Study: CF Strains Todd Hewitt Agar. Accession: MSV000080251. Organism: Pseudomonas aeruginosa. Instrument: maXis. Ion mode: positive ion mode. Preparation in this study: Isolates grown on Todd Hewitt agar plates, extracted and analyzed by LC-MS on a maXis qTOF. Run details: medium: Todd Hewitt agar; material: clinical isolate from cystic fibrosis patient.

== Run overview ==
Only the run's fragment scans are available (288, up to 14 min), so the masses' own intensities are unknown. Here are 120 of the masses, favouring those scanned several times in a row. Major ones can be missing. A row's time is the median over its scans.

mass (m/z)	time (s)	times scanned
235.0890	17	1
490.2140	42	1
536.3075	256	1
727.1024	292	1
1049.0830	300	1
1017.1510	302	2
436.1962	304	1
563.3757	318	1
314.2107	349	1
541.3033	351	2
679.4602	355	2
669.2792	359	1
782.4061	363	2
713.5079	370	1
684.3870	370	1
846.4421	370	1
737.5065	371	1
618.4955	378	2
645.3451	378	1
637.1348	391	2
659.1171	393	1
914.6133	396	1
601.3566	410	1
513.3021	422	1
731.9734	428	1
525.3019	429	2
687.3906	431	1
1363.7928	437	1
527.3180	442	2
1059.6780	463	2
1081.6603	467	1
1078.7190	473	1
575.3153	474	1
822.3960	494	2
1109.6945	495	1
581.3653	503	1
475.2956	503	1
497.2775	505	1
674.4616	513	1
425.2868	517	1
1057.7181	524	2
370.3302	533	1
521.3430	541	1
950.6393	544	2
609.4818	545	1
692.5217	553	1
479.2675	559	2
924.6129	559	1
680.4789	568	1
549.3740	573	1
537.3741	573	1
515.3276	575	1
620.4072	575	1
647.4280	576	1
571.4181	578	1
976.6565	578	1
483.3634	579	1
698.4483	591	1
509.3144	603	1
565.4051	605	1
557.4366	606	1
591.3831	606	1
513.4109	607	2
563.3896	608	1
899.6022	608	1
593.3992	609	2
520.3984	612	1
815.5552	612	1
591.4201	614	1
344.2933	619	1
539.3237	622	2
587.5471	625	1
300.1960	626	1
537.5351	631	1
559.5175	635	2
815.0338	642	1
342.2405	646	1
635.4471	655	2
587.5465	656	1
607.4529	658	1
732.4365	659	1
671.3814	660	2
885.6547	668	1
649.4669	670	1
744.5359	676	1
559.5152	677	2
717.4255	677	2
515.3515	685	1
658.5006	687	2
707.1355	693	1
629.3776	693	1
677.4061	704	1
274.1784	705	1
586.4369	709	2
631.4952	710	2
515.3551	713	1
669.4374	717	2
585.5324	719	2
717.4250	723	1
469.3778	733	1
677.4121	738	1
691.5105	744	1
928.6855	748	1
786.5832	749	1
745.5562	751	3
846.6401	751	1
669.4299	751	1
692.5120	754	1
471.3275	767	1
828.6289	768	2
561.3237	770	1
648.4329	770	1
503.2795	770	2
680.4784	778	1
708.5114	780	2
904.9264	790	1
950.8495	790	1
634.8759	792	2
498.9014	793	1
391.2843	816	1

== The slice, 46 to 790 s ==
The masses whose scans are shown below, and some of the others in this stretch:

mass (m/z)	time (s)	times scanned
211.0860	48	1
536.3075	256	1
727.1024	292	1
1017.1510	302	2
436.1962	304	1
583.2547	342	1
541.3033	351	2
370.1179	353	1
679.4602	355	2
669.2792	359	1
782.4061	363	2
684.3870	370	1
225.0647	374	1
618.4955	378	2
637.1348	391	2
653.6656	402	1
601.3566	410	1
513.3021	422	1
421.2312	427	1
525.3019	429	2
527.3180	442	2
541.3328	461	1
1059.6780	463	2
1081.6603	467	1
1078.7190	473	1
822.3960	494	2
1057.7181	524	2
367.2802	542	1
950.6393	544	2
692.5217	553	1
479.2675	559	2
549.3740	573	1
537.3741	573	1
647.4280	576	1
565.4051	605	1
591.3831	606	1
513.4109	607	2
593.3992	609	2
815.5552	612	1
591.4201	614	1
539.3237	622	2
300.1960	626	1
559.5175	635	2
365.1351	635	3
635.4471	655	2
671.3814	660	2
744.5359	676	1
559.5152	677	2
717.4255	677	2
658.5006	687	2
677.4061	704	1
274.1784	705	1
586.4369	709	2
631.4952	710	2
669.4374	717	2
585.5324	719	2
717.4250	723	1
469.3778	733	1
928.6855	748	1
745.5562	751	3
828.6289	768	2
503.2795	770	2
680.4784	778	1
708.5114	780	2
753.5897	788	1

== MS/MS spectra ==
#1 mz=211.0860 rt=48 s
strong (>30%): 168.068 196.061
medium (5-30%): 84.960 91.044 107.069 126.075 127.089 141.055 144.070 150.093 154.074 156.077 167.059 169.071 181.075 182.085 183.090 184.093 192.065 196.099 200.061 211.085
Tentative composition C13H11N2O+. The call may need more than this one scan. (p = 0.65).
Candidates for C13H10N2O [M+H]+, with the chance of each: Pyocyanin, C[n+]1c2ccccc2nc2c([O-])cccc21, p=49%; other, p=51%
Peaks: 167.059: C11H7N2+ (C2H4O lost); 181.075: C12H9N2+ (CH2O lost); 183.090: C12H11N2+ (CO lost); 211.085: C13H11N2O+ precursor

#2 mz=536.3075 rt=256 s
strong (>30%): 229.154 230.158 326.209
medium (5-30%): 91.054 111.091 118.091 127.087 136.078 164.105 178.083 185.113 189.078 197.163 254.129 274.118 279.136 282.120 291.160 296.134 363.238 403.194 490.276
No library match. No formula scored well. Small ions: 127.087 C6H11N2O+, 91.054 C7H7+.

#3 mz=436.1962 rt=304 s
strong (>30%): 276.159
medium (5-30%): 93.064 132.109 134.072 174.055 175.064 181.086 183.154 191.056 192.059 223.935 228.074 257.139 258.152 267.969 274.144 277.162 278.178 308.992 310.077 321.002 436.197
Tentative composition C22H30NO8+. (p = 0.80).
Peaks: 174.055: C10H8NO2+; 181.086: C10H13O3+; 191.056: C7H11O6+; 257.139: C13H21O5+ (C9H9NO3 lost); 274.144: C16H20NO3+ (C6H10O5 lost); 276.159: C16H22NO3+ (C6H8O5 lost); 436.197: C22H30NO8+ precursor

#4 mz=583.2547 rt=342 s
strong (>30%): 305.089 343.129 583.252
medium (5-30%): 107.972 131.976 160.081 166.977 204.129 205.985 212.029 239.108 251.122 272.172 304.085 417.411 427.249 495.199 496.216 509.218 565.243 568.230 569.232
Tentative composition C33H35N4O6+. (p = 0.55).
Peaks: 212.029: C7H6N3O5+; 239.108: C16H15O2+; 251.122: C9H19N2O6+; 427.249: C27H31N4O+ (C6H4O5 lost); 495.199: C29H27N4O4+ (C4H8O2 lost); 509.218: C30H29N4O4+ (C3H6O2 lost); 565.243: C33H33N4O5+ (H2O lost); 583.252: C33H35N4O6+ precursor

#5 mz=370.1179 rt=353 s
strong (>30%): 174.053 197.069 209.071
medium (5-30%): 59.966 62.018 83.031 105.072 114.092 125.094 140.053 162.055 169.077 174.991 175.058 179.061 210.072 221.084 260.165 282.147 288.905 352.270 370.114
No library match. No formula scored well. Small ions: 114.092 C6H12NO+.

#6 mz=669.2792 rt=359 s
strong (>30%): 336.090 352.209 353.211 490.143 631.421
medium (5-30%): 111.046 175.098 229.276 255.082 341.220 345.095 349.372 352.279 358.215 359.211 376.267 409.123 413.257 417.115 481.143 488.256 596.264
Level 4: C36H39F3N2O7 | [M+H]+.
Peaks: 596.264: C34H37F3NO5+ (C2H3NO2 lost)

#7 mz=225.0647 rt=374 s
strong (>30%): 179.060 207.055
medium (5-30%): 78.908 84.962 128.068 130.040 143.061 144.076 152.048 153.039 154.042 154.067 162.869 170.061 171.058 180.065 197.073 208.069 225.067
[M+H]+ of C13H8N2O2; probably phenazine-1-carboxylic acid, O=C(O)c1cccc2nc3ccccc3nc12 or a near isomer.

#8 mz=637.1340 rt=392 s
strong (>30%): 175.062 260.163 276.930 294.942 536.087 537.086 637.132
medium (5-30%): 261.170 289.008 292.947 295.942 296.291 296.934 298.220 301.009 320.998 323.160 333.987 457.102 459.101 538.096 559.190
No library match. Ranked ion formulas (unconfirmed): C20H31N4NaO16P+, score 0.26.

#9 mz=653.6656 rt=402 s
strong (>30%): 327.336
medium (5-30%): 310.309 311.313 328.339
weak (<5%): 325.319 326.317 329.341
Tentative composition C40H85N4O2+. (p = 0.83). Class: Fatty Acyls.
Peaks: 310.309: C20H40NO+; 325.319: C20H41N2O+; 327.336: C20H43N2O+

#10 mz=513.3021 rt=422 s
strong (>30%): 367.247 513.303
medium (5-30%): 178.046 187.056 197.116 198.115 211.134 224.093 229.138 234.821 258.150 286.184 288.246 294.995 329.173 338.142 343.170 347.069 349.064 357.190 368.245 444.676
Tentative composition C25H46NaO9+. Another ion of the same compound would help confirm this.

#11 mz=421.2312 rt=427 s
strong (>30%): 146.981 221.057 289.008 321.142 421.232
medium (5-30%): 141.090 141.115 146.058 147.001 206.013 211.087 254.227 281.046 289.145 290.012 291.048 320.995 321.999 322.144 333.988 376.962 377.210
[M+Na]+ of C18H39O7P; best candidate, uncertain: Tri(butoxyethyl)phosphate, CCCCOCCOP(=O)(OCCOCCCC)OCCOCCCC.

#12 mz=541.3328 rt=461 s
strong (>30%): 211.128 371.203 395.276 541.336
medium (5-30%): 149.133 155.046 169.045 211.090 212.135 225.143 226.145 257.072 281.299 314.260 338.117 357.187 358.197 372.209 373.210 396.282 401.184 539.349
Tentative composition C27H50NaO9+. This scan alone may not settle the call. (p = 0.78).
Candidates for C27H50O9 [M+Na]+, with the chance of each: CCCCCCCC(COC1OC(C)C(O)C(O)C1O)CC(=O)OC(CCCCCCC)CC(=O)O, p=6%; CCCCCCCCC(CC(=O)OC(CCCCCCC)CC(=O)O)OC1OC(C)C(O)C(O)C1O, p=4%; CCCCCCCC(CC(=O)OC(CCCCCCC)CC(=O)O)OCC1OC(C)C(O)C(O)C1O, p=3%; other, p=87%
Peaks: 149.133: C11H17+; 211.128: C10H20NaO3+; 395.276: C21H40NaO5+ (C6H10O4 lost); 541.336: C27H50NaO9+ precursor

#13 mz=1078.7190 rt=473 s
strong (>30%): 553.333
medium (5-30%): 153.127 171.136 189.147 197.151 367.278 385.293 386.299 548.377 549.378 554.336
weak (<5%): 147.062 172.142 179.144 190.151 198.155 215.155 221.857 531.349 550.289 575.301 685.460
Ion formula C56H104NO18+; adduct and structure open. Another ion of the same compound would help confirm this. Much of the strong signal is not assigned to this ion.

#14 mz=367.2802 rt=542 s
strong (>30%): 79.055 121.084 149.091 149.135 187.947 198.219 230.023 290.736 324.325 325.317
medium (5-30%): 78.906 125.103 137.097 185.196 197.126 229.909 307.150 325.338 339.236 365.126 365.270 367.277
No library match. No formula scored well. Small ions: 137.097 C9H13O+, 121.084 C5H13O3+, 79.055 C6H7+.

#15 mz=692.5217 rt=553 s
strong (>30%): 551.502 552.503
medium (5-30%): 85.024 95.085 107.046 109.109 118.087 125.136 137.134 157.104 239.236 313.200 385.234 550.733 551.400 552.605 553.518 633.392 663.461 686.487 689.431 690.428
Fragments are those of a phosphatidylethanolamine. Mass fits PE 32:0, C37H74NO8P, as [M+H]+. Sum composition; the individual chains are not resolved.
Peaks: 95.085: C7H11+; 118.087: C5H12NO2+; 239.236: C16H31O+; 313.200: C17H29O5+; 385.234: C17H38O7P+; 551.502: C35H67O4+ (C2H8NO4P lost); 553.518: C35H69O4+ (C2H6NO4P lost)

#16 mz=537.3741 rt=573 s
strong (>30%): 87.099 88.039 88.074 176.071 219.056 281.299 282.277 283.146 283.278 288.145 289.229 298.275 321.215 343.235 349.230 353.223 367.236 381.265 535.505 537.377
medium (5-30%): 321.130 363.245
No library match. No formula scored well. Small ions: 88.039 C3H6NO2+.

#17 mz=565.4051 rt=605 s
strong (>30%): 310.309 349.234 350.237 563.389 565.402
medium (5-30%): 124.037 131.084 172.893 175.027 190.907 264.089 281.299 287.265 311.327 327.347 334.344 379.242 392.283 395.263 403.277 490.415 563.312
Tentative composition C40H53O2+. The call may need more than this one scan. Much of the strong signal is not assigned to this ion.

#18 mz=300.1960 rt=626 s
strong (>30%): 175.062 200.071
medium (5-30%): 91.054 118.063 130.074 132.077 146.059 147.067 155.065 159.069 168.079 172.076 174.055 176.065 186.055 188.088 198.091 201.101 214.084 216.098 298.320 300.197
Tentative composition C19H26NO2+. (p = 0.88).
Candidates for C19H25NO2 [M+H]+, with the chance of each: 1-hydroxy-3-methyl-2-[(E)-non-2-enyl]quinolin-4-one, CCCCCCC=CCc1c(C)c(=O)c2ccccc2n1O, p=15%; 1-hydroxy-3-methyl-2-[(E)-non-1-enyl]quinolin-4-one, CCCCCCCC=Cc1c(C)c(=O)c2ccccc2n1O, p=3%; other, p=82%
Peaks: 91.054: C7H7+; 146.059: C9H8NO+ (C10H18O lost); 172.076: C11H10NO+ (C8H16O lost); 174.055: C10H8NO2+ (C9H18 lost); 186.055: C11H8NO2+ (C8H18 lost); 198.091: C13H12NO+ (C6H14O lost); 200.071: C12H10NO2+ (C7H16 lost); 214.084: C13H12NO2+ (C6H14 lost); 300.197: C19H26NO2+ precursor

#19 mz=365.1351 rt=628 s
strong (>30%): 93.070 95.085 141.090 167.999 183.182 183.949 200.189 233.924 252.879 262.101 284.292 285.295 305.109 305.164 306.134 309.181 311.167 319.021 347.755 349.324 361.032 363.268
Tentative composition C20H22NaO5+. The call may need more than this one scan. Much of the strong signal is not assigned to this ion.

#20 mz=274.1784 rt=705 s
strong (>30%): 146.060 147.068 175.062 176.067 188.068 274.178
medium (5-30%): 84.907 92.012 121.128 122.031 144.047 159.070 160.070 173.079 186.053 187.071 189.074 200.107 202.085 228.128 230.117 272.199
C17H24NO2+; most likely C17H23NO2 as [M+H]+. No structure assigned.

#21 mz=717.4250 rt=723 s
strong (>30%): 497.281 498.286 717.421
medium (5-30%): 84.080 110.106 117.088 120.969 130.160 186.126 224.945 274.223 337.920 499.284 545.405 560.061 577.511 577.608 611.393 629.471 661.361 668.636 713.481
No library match. No formula scored well. Losses from the precursor: C4H8 to 661.361. Small ions: 84.080 C5H10N+.

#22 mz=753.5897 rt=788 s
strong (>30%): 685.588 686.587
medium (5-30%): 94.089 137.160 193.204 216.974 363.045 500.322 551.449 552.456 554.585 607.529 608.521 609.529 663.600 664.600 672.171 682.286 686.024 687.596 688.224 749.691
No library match. Ranked ion formulas (unconfirmed): C43H82N2O6P+, score 0.13. Losses from the precursor: C6H10O4 to 607.529.

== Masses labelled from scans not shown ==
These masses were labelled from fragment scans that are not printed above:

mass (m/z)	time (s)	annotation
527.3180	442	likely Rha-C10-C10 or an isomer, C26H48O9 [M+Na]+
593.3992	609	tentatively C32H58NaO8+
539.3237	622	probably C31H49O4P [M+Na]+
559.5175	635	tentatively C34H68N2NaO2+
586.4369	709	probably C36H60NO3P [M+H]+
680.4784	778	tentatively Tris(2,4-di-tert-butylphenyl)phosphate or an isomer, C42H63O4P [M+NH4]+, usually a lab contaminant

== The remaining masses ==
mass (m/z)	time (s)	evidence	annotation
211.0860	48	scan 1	tentatively C13H11N2O+
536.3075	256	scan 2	unknown
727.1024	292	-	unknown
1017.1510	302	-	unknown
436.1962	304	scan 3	tentatively C22H30NO8+
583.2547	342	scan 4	tentatively C33H35N4O6+
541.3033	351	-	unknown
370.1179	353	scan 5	unknown
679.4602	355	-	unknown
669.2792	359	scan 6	probably C36H39F3N2O7 [M+H]+
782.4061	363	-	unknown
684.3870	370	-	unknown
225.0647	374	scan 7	likely phenazine-1-carboxylic acid or an isomer, C13H8N2O2 [M+H]+
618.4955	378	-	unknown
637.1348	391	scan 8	unknown
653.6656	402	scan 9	tentatively C40H85N4O2+
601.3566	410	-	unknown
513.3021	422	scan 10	tentatively C25H46NaO9+
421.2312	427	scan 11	tentatively Tri(butoxyethyl)phosphate, C18H39O7P [M+Na]+, usually a lab contaminant
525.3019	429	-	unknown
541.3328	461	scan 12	tentatively C27H50NaO9+
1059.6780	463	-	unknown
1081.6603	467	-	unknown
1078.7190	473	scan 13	probably C56H104NO18+ (the spectrum may be mixed)
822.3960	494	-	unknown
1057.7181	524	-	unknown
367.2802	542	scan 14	unknown
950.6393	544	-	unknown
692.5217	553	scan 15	PE 32:0, C37H74NO8P [M+H]+
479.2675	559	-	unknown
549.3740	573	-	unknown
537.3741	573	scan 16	unknown
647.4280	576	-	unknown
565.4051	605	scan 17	tentatively C40H53O2+ (the spectrum may be mixed)
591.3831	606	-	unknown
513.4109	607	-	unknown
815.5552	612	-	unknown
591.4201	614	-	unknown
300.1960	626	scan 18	tentatively C19H26NO2+
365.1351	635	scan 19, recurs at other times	tentatively C20H22NaO5+ (the spectrum may be mixed) (perhaps background, or a peak's tail)
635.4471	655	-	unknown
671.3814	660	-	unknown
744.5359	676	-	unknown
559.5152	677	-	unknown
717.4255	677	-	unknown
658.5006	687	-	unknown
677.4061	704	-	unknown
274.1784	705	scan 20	probably C17H23NO2 [M+H]+
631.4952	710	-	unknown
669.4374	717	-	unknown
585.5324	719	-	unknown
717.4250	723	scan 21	unknown
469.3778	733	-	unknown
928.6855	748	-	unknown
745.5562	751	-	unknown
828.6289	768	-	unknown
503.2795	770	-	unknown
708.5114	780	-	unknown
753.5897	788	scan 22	unknown